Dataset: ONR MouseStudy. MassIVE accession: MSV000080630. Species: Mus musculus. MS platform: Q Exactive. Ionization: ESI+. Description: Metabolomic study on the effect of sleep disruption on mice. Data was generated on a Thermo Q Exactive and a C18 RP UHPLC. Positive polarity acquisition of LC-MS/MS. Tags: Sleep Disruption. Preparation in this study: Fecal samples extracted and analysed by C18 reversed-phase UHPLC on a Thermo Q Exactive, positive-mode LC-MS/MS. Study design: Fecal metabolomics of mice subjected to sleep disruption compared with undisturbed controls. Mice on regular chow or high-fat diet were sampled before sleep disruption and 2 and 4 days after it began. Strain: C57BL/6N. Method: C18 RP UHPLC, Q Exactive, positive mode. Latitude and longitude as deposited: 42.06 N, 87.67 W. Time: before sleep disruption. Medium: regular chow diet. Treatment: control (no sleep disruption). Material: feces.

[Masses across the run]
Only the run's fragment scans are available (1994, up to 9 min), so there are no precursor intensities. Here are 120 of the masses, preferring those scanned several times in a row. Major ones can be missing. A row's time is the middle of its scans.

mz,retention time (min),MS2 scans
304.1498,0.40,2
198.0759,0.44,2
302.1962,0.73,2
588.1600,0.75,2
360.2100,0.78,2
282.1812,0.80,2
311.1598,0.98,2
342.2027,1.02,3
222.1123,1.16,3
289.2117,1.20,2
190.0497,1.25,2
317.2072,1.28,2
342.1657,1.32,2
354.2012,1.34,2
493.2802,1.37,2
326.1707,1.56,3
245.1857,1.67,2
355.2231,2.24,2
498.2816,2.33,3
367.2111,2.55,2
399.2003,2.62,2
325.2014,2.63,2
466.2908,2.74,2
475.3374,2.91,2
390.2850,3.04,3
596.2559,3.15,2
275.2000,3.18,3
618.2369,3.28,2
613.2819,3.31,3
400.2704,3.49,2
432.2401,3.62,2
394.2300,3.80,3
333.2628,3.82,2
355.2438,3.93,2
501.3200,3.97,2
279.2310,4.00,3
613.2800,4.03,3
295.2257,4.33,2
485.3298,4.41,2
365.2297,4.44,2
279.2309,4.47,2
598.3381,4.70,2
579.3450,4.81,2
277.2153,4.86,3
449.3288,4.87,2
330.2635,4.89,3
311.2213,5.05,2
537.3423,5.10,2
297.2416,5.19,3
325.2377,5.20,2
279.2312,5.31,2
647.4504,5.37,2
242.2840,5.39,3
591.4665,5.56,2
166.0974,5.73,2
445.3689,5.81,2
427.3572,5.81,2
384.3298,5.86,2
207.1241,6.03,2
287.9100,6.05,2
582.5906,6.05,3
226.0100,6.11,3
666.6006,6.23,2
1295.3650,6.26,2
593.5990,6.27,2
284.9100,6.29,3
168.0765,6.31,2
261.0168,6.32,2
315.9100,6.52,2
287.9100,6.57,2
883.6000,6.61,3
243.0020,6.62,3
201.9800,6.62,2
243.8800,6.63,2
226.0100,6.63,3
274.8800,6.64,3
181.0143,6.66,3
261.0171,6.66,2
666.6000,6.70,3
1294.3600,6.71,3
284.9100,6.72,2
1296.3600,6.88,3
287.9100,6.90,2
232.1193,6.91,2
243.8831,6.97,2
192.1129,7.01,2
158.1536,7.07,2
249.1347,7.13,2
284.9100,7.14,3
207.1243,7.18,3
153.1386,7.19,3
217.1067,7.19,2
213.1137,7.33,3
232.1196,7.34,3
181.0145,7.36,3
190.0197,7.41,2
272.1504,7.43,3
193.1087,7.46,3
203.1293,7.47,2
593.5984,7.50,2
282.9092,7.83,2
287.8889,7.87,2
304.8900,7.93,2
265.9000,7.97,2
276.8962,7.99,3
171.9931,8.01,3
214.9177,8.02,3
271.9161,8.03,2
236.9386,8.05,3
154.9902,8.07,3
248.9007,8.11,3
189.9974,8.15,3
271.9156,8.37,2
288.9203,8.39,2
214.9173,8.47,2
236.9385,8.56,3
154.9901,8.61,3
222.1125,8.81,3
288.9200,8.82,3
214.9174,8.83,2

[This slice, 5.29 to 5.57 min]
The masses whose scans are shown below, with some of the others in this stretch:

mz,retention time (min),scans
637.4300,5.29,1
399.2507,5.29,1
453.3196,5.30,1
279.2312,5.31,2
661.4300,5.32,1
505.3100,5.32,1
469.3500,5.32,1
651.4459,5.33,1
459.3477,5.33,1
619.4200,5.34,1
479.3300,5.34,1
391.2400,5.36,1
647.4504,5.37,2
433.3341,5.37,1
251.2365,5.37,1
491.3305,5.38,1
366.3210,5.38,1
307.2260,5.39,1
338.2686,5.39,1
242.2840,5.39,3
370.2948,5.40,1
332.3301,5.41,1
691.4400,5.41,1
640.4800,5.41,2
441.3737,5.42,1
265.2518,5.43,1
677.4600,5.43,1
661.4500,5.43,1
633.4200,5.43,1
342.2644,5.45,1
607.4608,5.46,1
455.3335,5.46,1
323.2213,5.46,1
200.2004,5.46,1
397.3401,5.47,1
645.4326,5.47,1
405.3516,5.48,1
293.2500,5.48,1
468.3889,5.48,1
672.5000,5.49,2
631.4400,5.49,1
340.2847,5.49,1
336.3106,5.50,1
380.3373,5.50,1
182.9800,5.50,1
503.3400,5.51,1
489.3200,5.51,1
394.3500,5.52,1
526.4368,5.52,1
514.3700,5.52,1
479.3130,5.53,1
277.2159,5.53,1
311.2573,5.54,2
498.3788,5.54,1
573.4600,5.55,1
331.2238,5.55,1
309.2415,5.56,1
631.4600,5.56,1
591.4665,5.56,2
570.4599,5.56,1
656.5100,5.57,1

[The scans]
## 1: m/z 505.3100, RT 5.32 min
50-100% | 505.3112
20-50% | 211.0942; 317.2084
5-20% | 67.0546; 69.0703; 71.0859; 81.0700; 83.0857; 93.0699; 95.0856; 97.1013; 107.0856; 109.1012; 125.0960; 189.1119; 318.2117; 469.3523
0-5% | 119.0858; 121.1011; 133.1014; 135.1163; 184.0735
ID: Ion C27H46NaO7+, likely [M+Na]+ of C27H46O7; structure open. (p = 0.76).
Peaks:
  67.0546: C5H7+
  69.0703: C5H9+
  71.0859: C5H11+
  81.0700: C6H9+
  83.0857: C6H11+
  93.0699: C7H9+
  95.0856: C7H11+
  97.1013: C7H13+
  107.0856: C8H11+
  109.1012: C8H13+
  119.0858: C9H11+
  125.0960: C8H13O+
  135.1163: C10H15+
  189.1119: C9H17O4+
  211.0942: C9H16NaO4+
  317.2084: C18H30NaO3+
  505.3112: C27H46NaO7+ precursor

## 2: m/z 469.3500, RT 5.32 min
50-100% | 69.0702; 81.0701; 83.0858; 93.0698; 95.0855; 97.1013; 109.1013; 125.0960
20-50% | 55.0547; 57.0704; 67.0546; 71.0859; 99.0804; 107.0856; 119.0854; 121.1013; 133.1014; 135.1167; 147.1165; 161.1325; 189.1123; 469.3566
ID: Ion C27H49O6+; neutral C27H48O6, RDBE 4; structure open.
Peaks:
  55.0547: C4H7+
  57.0704: C4H9+
  67.0546: C5H7+
  69.0702: C5H9+
  71.0859: C5H11+
  81.0701: C6H9+
  83.0858: C6H11+
  93.0698: C7H9+
  95.0855: C7H11+
  97.1013: C7H13+
  99.0804: C6H11O+
  107.0856: C8H11+
  109.1013: C8H13+
  119.0854: C9H11+
  125.0960: C8H13O+
  135.1167: C10H15+
  147.1165: C11H15+
  161.1325: C12H17+
  189.1123: C9H17O4+
  469.3566: C27H49O6+ precursor

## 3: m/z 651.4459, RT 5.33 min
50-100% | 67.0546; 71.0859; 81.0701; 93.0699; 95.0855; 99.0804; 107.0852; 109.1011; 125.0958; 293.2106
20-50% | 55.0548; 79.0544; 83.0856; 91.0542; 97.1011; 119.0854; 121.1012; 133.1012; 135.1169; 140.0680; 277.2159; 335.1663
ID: By mass alone: 135.1169 C10H15+, 119.0854 C9H11+, 109.1011 C8H13+, 107.0852 C8H11+, 97.1011 C7H13+, 95.0855 C7H11+, 93.0699 C7H9+, 91.0542 C7H7+, 83.0856 C6H11+, 81.0701 C6H9+, 79.0544 C6H7+, 71.0859 C5H11+, 67.0546 C5H7+, 55.0548 C4H7+. Possible markers: 91.0542 (benzyl or tropylium). No confident formula. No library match.

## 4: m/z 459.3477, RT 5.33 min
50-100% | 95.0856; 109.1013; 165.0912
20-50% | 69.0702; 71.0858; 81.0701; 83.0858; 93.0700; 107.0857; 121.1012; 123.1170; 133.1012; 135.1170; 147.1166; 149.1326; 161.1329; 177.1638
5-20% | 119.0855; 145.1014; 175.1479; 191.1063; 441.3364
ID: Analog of Ergosterol peroxide (CC(C)C(C)C=CC(C)C1CCC2C1(C)CCC1C23C=CC2(CC(O)CCC12C)OO3); mass difference +30.0106, +CH2O. Formula C29H46O4, [M+H]+. The scaffold is a hypothesis.
Peaks:
  69.0702: C5H9+
  81.0701: C6H9+
  83.0858: C6H11+
  93.0700: C7H9+
  95.0856: C7H11+
  107.0857: C8H11+
  109.1013: C8H13+
  119.0855: C9H11+
  123.1170: C9H15+
  135.1170: C10H15+
  145.1014: C11H13+
  147.1166: C11H15+
  149.1326: C11H17+
  161.1329: C12H17+
  165.0912: C10H13O2+
  175.1479: C13H19+
  177.1638: C13H21+
  191.1063: C12H15O2+
  441.3364: C29H45O3+ (loss of H2O)

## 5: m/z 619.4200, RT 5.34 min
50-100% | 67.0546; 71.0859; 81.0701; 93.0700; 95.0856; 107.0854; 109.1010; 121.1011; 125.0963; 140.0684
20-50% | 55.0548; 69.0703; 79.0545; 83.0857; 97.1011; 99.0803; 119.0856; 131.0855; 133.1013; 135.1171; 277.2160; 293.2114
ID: Composition C36H59O8+; not identified further. (p = 0.92).
Peaks:
  55.0548: C4H7+
  67.0546: C5H7+
  69.0703: C5H9+
  71.0859: C5H11+
  79.0545: C6H7+
  81.0701: C6H9+
  83.0857: C6H11+
  93.0700: C7H9+
  95.0856: C7H11+
  97.1011: C7H13+
  99.0803: C6H11O+
  107.0854: C8H11+
  109.1010: C8H13+
  119.0856: C9H11+
  125.0963: C8H13O+
  131.0855: C10H11+
  135.1171: C10H15+
  277.2160: C18H29O2+
  293.2114: C18H29O3+

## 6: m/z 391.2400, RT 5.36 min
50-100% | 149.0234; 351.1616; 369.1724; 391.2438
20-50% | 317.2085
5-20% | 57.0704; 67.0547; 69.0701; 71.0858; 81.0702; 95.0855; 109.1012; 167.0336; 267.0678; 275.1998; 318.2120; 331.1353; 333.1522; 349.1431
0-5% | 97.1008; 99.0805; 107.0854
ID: By mass alone: 109.1012 C8H13+, 95.0855 C7H11+, 81.0702 C6H9+, 71.0858 C5H11+, 69.0701 C5H9+, 67.0547 C5H7+, 57.0704 C4H9+. No confident formula. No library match.

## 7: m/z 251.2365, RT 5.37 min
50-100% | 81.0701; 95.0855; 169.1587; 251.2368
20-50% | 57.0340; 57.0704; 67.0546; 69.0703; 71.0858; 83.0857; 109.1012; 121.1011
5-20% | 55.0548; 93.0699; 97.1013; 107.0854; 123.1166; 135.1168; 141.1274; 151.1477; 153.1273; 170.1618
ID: Composition C17H31O+; not identified further. (p = 1.00).
Peaks:
  55.0548: C4H7+
  57.0340: C3H5O+
  57.0704: C4H9+
  67.0546: C5H7+
  69.0703: C5H9+
  71.0858: C5H11+
  81.0701: C6H9+
  83.0857: C6H11+
  93.0699: C7H9+
  95.0855: C7H11+
  97.1013: C7H13+
  107.0854: C8H11+
  109.1012: C8H13+
  123.1166: C9H15+
  135.1168: C10H15+
  141.1274: C9H17O+
  151.1477: C11H19+
  153.1273: C10H17O+ (loss of C7H14)
  169.1587: C11H21O+ (loss of C6H10)
  251.2368: C17H31O+ precursor

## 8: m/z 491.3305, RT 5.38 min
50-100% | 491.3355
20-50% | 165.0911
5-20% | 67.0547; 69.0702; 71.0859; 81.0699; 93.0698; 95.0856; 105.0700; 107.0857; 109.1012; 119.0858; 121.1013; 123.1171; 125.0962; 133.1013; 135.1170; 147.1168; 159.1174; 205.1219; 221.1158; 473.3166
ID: By mass alone: 159.1174 C12H15+, 147.1168 C11H15+, 135.1170 C10H15+, 123.1171 C9H15+, 119.0858 C9H11+, 109.1012 C8H13+, 107.0857 C8H11+, 105.0700 C8H9+, 95.0856 C7H11+, 93.0698 C7H9+, 81.0699 C6H9+, 71.0859 C5H11+, 69.0702 C5H9+, 67.0547 C5H7+. No confident formula. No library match.

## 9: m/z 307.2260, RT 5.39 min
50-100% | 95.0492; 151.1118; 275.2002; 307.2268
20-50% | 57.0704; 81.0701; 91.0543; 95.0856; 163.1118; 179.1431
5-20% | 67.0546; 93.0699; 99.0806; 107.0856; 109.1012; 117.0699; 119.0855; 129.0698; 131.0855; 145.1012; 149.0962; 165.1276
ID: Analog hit: FA 18:3;O2 | [M+H-H2O]+ | delta +14.0157 | +CH2. That gives C19H31O3+. Probably one more CH2 (methylated form or homolog); the site is not known. The scaffold is a hypothesis.
Peaks:
  67.0546: C5H7+
  81.0701: C6H9+
  91.0543: C7H7+
  93.0699: C7H9+
  95.0492: C6H7O+
  95.0856: C7H11+
  99.0806: C6H11O+
  107.0856: C8H11+
  109.1012: C8H13+
  117.0699: C9H9+
  119.0855: C9H11+
  131.0855: C10H11+
  145.1012: C11H13+
  149.0962: C10H13O+
  151.1118: C10H15O+
  163.1118: C11H15O+
  165.1276: C11H17O+
  179.1431: C12H19O+
  275.2002: C18H27O2+ (loss of CH4O)
  307.2268: C19H31O3+ precursor

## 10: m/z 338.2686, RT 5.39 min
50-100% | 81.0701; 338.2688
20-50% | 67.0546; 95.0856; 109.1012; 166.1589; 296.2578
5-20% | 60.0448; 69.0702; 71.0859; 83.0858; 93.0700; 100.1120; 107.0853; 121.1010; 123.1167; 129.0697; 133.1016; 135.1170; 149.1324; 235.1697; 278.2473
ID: Composition C20H36NO3+; not identified further. (p = 1.00).
Peaks:
  60.0448: C2H6NO+
  67.0546: C5H7+
  69.0702: C5H9+
  71.0859: C5H11+
  81.0701: C6H9+
  83.0858: C6H11+
  93.0700: C7H9+
  95.0856: C7H11+
  100.1120: C6H14N+
  107.0853: C8H11+
  109.1012: C8H13+
  123.1167: C9H15+
  129.0697: C10H9+
  135.1170: C10H15+
  149.1324: C11H17+
  166.1589: C11H20N+
  235.1697: C15H23O2+
  278.2473: C18H32NO+ (loss of C2H4O2)
  296.2578: C18H34NO2+ (loss of C2H2O)
  338.2688: C20H36NO3+ precursor

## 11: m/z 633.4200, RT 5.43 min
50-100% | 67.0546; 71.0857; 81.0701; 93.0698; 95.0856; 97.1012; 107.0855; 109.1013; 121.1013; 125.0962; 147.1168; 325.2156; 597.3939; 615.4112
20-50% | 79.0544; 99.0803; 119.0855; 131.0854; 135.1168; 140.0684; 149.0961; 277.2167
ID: Precursor loses H2O to 615.4112. Ranked ion formulas (unconfirmed): C33H61O11+, score 0.82; C34H57N4O7+, score 0.13. If right, neutral C33H60O11, [M+H]+. If C33H61O11+: peaks explained: 615.4112 C33H59O10+, 325.2156 C22H29O2+, 277.2167 C18H29O2+, 149.0961 C10H13O+, 147.1168 C11H15+, 135.1168 C10H15+, 131.0854 C10H11+, 125.0962 C8H13O+, 119.0855 C9H11+, 109.1013 C8H13+, 107.0855 C8H11+, 99.0803 C6H11O+, 97.1012 C7H13+, 95.0856 C7H11+, 93.0698 C7H9+, 81.0701 C6H9+, 79.0544 C6H7+, 71.0857 C5H11+, 67.0546 C5H7+. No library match.

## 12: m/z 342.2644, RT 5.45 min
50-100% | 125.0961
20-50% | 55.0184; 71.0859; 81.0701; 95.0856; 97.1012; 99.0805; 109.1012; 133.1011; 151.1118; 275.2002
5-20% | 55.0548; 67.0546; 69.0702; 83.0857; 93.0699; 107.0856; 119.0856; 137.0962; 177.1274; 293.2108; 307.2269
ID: Ion C19H36NO4+, likely [M+NH4]+ of C19H32O4; structure open. (p = 0.95).
Peaks:
  55.0184: C3H3O+
  55.0548: C4H7+
  67.0546: C5H7+
  69.0702: C5H9+
  71.0859: C5H11+
  81.0701: C6H9+
  83.0857: C6H11+
  93.0699: C7H9+
  95.0856: C7H11+
  97.1012: C7H13+
  99.0805: C6H11O+
  107.0856: C8H11+
  109.1012: C8H13+
  119.0856: C9H11+
  125.0961: C8H13O+
  137.0962: C9H13O+
  151.1118: C10H15O+
  177.1274: C12H17O+
  275.2002: C18H27O2+
  293.2108: C18H29O3+
  307.2269: C19H31O3+ (loss of H2O + NH3)

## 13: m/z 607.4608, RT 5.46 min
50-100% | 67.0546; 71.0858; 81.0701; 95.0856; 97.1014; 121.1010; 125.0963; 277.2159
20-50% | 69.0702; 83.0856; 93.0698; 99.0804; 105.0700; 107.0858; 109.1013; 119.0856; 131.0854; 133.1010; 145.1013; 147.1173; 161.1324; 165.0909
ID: Composition C36H63O7+; not identified further. This ion alone may not settle the call. (p = 0.93).
Peaks:
  67.0546: C5H7+
  69.0702: C5H9+
  71.0858: C5H11+
  81.0701: C6H9+
  83.0856: C6H11+
  93.0698: C7H9+
  95.0856: C7H11+
  97.1014: C7H13+
  99.0804: C6H11O+
  105.0700: C8H9+
  107.0858: C8H11+
  109.1013: C8H13+
  119.0856: C9H11+
  125.0963: C8H13O+
  131.0854: C10H11+
  145.1013: C11H13+
  147.1173: C11H15+
  161.1324: C12H17+
  165.0909: C10H13O2+
  277.2159: C18H29O2+

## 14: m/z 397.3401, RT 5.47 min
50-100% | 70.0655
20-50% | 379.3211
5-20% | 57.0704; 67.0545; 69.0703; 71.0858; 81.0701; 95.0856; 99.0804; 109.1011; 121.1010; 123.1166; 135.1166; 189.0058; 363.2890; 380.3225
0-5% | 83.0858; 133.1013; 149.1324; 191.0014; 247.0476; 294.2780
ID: By mass alone: 135.1166 C10H15+, 123.1166 C9H15+, 109.1011 C8H13+, 95.0856 C7H11+, 81.0701 C6H9+, 71.0858 C5H11+, 70.0655 C4H8N+, 69.0703 C5H9+, 67.0545 C5H7+, 57.0704 C4H9+. Possible markers: 70.0655 (proline immonium). Ranked ion formulas (unconfirmed): C23H45N2O3+, score 0.14. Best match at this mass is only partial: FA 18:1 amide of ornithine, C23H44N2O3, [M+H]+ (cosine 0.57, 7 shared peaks).

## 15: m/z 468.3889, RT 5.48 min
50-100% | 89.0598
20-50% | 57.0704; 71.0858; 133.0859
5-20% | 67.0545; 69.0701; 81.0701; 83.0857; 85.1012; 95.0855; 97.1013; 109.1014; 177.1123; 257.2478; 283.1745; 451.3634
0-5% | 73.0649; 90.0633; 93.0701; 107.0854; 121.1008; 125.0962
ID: Tentatively Hexaethylene glycol monododecyl ether, CCCCCCCCCCCCOCCOCCOCCOCCOCCOCCO or a related isomer (C24H50O7, [M+NH4]+). (p = 0.54). Likely class: Organooxygen compounds.
Peaks:
  57.0704: C4H9+
  67.0545: C5H7+
  69.0701: C5H9+
  71.0858: C5H11+
  73.0649: C4H9O+
  81.0701: C6H9+
  83.0857: C6H11+
  85.1012: C6H13+
  93.0701: C7H9+
  95.0855: C7H11+
  97.1013: C7H13+
  107.0854: C8H11+
  109.1014: C8H13+
  125.0962: C8H13O+
  257.2478: C16H33O2+
  283.1745: C12H27O7+
  451.3634: C24H51O7+ (loss of NH3)

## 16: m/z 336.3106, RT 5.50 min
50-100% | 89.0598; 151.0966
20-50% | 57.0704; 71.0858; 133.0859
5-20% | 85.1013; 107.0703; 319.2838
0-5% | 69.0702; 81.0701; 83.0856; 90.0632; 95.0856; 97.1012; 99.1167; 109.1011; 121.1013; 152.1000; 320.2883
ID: Likely Triethylene Glycol Monododecyl Ether, CCCCCCCCCCCCOCCOCCOCCO or a close isomer (C18H38O4, [M+NH4]+). (p = 0.79). Likely class: Organooxygen compounds.
Peaks:
  57.0704: C4H9+
  71.0858: C5H11+
  85.1013: C6H13+
  107.0703: C4H11O3+
  151.0966: C6H15O4+
  319.2838: C18H39O4+ (loss of NH3)

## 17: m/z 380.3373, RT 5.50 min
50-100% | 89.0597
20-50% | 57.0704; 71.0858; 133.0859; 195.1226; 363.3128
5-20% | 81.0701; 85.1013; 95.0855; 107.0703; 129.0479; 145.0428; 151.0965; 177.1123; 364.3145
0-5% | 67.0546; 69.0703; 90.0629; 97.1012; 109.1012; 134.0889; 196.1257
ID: Likely 3,6,9,12-Tetraoxatetracosan-1-ol, CCCCCCCCCCCCOCCOCCOCCOCCO or a close isomer (C20H42O5, [M+NH4]+). (p = 0.78).
Peaks:
  57.0704: C4H9+
  69.0703: C5H9+
  71.0858: C5H11+
  81.0701: C6H9+
  85.1013: C6H13+
  95.0855: C7H11+
  97.1012: C7H13+
  107.0703: C4H11O3+
  151.0965: C6H15O4+
  195.1226: C8H19O5+
  363.3128: C20H43O5+ (loss of NH3)

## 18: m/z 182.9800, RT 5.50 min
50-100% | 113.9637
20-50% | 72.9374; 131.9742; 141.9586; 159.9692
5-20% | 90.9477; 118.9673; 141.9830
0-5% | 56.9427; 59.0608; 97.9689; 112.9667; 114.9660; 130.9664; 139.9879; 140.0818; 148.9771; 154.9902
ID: Likely inorganic or metal-containing ion. (p = 0.80)

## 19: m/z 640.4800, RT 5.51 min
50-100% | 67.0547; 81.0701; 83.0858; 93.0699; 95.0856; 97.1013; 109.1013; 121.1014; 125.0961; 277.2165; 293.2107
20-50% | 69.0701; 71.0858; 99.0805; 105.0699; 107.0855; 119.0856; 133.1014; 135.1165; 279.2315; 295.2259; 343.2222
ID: Ion C36H66NO8+, likely [M+NH4]+ of C36H62O8; structure open. (p = 0.72).
Peaks:
  67.0547: C5H7+
  69.0701: C5H9+
  71.0858: C5H11+
  81.0701: C6H9+
  83.0858: C6H11+
  93.0699: C7H9+
  95.0856: C7H11+
  97.1013: C7H13+
  99.0805: C6H11O+
  105.0699: C8H9+
  107.0855: C8H11+
  109.1013: C8H13+
  119.0856: C9H11+
  125.0961: C8H13O+
  135.1165: C10H15+
  277.2165: C18H29O2+
  279.2315: C18H31O2+
  293.2107: C18H29O3+
  295.2259: C18H31O3+

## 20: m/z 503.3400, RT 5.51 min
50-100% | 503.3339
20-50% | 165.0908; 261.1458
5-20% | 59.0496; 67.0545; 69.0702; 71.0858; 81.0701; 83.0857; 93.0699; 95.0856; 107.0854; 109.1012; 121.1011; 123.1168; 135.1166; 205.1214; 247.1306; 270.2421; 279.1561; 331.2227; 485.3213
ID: By mass alone: 135.1166 C10H15+, 123.1168 C9H15+, 109.1012 C8H13+, 107.0854 C8H11+, 95.0856 C7H11+, 93.0699 C7H9+, 83.0857 C6H11+, 81.0701 C6H9+, 71.0858 C5H11+, 69.0702 C5H9+, 67.0545 C5H7+, 59.0496 C3H7O+. No confident formula. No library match.

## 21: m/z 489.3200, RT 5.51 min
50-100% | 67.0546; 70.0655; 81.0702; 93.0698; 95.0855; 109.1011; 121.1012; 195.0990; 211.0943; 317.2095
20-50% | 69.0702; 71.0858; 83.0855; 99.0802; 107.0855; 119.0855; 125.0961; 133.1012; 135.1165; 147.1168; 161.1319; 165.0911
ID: Appears at about the same time as scan 15, and the two masses fit one molecule, C24H50O7, as [M+NH4]+ there and [M+K]+ here. From this scan alone: By mass alone: 147.1168 C11H15+, 135.1165 C10H15+, 119.0855 C9H11+, 109.1011 C8H13+, 107.0855 C8H11+, 95.0855 C7H11+, 93.0698 C7H9+, 83.0855 C6H11+, 81.0702 C6H9+, 71.0858 C5H11+, 70.0655 C4H8N+, 69.0702 C5H9+, 67.0546 C5H7+. Possible markers: 70.0655 (proline immonium). No confident formula. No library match.

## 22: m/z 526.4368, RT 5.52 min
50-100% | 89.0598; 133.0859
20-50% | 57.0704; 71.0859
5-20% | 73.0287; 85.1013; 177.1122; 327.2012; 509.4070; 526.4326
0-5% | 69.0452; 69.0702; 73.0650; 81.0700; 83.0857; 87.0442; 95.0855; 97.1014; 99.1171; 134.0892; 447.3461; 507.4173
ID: By mass alone: 89.0598 C4H9O2+, 85.1013 C6H13+, 73.0287 C3H5O2+, 71.0859 C5H11+, 57.0704 C4H9+. Possible markers: 89.0598 (polyethylene glycol unit). No confident formula. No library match.

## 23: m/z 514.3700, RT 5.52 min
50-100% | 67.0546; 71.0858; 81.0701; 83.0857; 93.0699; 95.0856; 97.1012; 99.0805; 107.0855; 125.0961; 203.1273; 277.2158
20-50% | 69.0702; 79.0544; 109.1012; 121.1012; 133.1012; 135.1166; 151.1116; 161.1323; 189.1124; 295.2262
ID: Tentative composition C28H52NO7+. (p = 0.81).
Peaks:
  67.0546: C5H7+
  69.0702: C5H9+
  71.0858: C5H11+
  79.0544: C6H7+
  81.0701: C6H9+
  83.0857: C6H11+
  93.0699: C7H9+
  95.0856: C7H11+
  97.1012: C7H13+
  99.0805: C6H11O+
  107.0855: C8H11+
  109.1012: C8H13+
  125.0961: C8H13O+
  135.1166: C10H15+
  151.1116: C10H15O+
  161.1323: C12H17+
  189.1124: C9H17O4+
  203.1273: C10H19O4+
  277.2158: C18H29O2+
  295.2262: C18H31O3+

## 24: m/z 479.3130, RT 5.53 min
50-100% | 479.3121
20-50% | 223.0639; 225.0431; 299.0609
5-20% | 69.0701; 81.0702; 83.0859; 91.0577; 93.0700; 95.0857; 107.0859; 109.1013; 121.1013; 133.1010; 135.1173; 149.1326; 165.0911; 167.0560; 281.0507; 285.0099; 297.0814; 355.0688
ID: By mass alone: 149.1326 C11H17+, 135.1173 C10H15+, 109.1013 C8H13+, 107.0859 C8H11+, 95.0857 C7H11+, 93.0700 C7H9+, 83.0859 C6H11+, 81.0702 C6H9+, 69.0701 C5H9+. No confident formula. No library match.

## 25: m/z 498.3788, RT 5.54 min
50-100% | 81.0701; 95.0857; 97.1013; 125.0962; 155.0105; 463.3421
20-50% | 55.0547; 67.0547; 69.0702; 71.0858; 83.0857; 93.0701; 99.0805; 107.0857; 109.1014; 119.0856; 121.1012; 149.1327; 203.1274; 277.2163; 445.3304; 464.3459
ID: Tentative composition C28H52NO6+. (p = 0.57).
Peaks:
  55.0547: C4H7+
  67.0547: C5H7+
  69.0702: C5H9+
  71.0858: C5H11+
  81.0701: C6H9+
  83.0857: C6H11+
  93.0701: C7H9+
  95.0857: C7H11+
  97.1013: C7H13+
  99.0805: C6H11O+
  107.0857: C8H11+
  109.1014: C8H13+
  119.0856: C9H11+
  125.0962: C8H13O+
  149.1327: C11H17+
  203.1274: C10H19O4+
  277.2163: C18H29O2+
  445.3304: C28H45O4+ (loss of 2 H2O + NH3)
  463.3421: C28H47O5+ (loss of H2O + NH3)

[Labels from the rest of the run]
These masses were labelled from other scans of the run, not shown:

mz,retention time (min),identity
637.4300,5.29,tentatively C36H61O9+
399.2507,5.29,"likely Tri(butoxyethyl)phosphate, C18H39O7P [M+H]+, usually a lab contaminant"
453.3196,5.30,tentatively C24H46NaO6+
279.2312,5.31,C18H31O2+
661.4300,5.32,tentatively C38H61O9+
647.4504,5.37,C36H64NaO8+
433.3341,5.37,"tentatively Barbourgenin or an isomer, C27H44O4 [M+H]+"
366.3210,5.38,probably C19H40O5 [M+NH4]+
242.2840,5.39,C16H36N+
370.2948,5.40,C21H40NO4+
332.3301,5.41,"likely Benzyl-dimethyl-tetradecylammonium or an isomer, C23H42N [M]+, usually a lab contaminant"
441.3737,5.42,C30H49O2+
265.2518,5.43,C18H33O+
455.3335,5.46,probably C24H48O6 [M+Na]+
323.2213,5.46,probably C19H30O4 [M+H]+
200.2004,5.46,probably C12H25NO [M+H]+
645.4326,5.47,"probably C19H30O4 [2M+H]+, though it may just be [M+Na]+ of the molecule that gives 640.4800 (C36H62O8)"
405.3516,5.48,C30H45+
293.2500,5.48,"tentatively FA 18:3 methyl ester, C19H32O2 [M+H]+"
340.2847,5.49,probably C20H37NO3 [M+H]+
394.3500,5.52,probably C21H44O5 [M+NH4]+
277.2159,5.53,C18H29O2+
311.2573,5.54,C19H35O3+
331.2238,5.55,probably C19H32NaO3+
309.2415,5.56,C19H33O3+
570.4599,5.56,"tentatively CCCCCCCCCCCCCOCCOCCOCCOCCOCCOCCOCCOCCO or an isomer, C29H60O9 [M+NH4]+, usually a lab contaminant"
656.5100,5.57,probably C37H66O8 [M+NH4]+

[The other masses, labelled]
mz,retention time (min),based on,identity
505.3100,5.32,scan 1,probably C27H46O7 [M+Na]+
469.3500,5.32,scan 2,C27H49O6+
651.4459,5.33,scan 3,unlabelled
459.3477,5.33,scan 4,probably C29H46O4 [M+H]+
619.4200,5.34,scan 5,C36H59O8+
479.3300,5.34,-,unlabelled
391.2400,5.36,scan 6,unlabelled
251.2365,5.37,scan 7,C17H31O+
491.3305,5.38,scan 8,unlabelled
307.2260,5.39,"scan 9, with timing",probably [M+H-H2O]+ of the molecule that gives 342.2644 (C19H32O4)
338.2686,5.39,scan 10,C20H36NO3+
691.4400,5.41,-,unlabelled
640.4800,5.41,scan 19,probably C36H62O8 [M+NH4]+
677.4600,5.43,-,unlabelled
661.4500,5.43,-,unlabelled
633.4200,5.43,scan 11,unlabelled
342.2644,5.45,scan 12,probably C19H32O4 [M+NH4]+
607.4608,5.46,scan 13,probably C36H63O7+
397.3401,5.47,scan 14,unlabelled
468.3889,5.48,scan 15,"tentatively Hexaethylene glycol monododecyl ether or an isomer, C24H50O7 [M+NH4]+, usually a lab contaminant"
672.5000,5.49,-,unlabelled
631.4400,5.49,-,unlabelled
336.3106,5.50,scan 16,"likely Triethylene Glycol Monododecyl Ether or an isomer, C18H38O4 [M+NH4]+, usually a lab contaminant"
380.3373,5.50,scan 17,"likely 3,6,9,12-Tetraoxatetracosan-1-ol or an isomer, C20H42O5 [M+NH4]+, usually a lab contaminant"
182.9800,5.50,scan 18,probably an inorganic or metal-containing ion
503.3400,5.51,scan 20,unlabelled
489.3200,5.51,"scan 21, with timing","probably [M+K]+ of the molecule that gives 468.3889 (tentatively Hexaethylene glycol monododecyl ether or an isomer), usually a lab contaminant"
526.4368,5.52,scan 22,unlabelled
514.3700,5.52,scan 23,tentatively C28H52NO7+
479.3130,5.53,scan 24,unlabelled
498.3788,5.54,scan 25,tentatively C28H52NO6+
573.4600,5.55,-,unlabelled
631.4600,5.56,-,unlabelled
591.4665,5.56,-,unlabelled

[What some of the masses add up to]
- At 5.45 min, 2 masses probably come from one molecule, C19H32O4: 342.2644 [M+NH4]+ and 307.2260 [M+H-H2O]+.
- At 5.48 min, 2 masses probably come from one molecule, tentatively Hexaethylene glycol monododecyl ether or an isomer (C24H50O7), usually a lab contaminant: 468.3889 [M+NH4]+ and 489.3200 [M+K]+.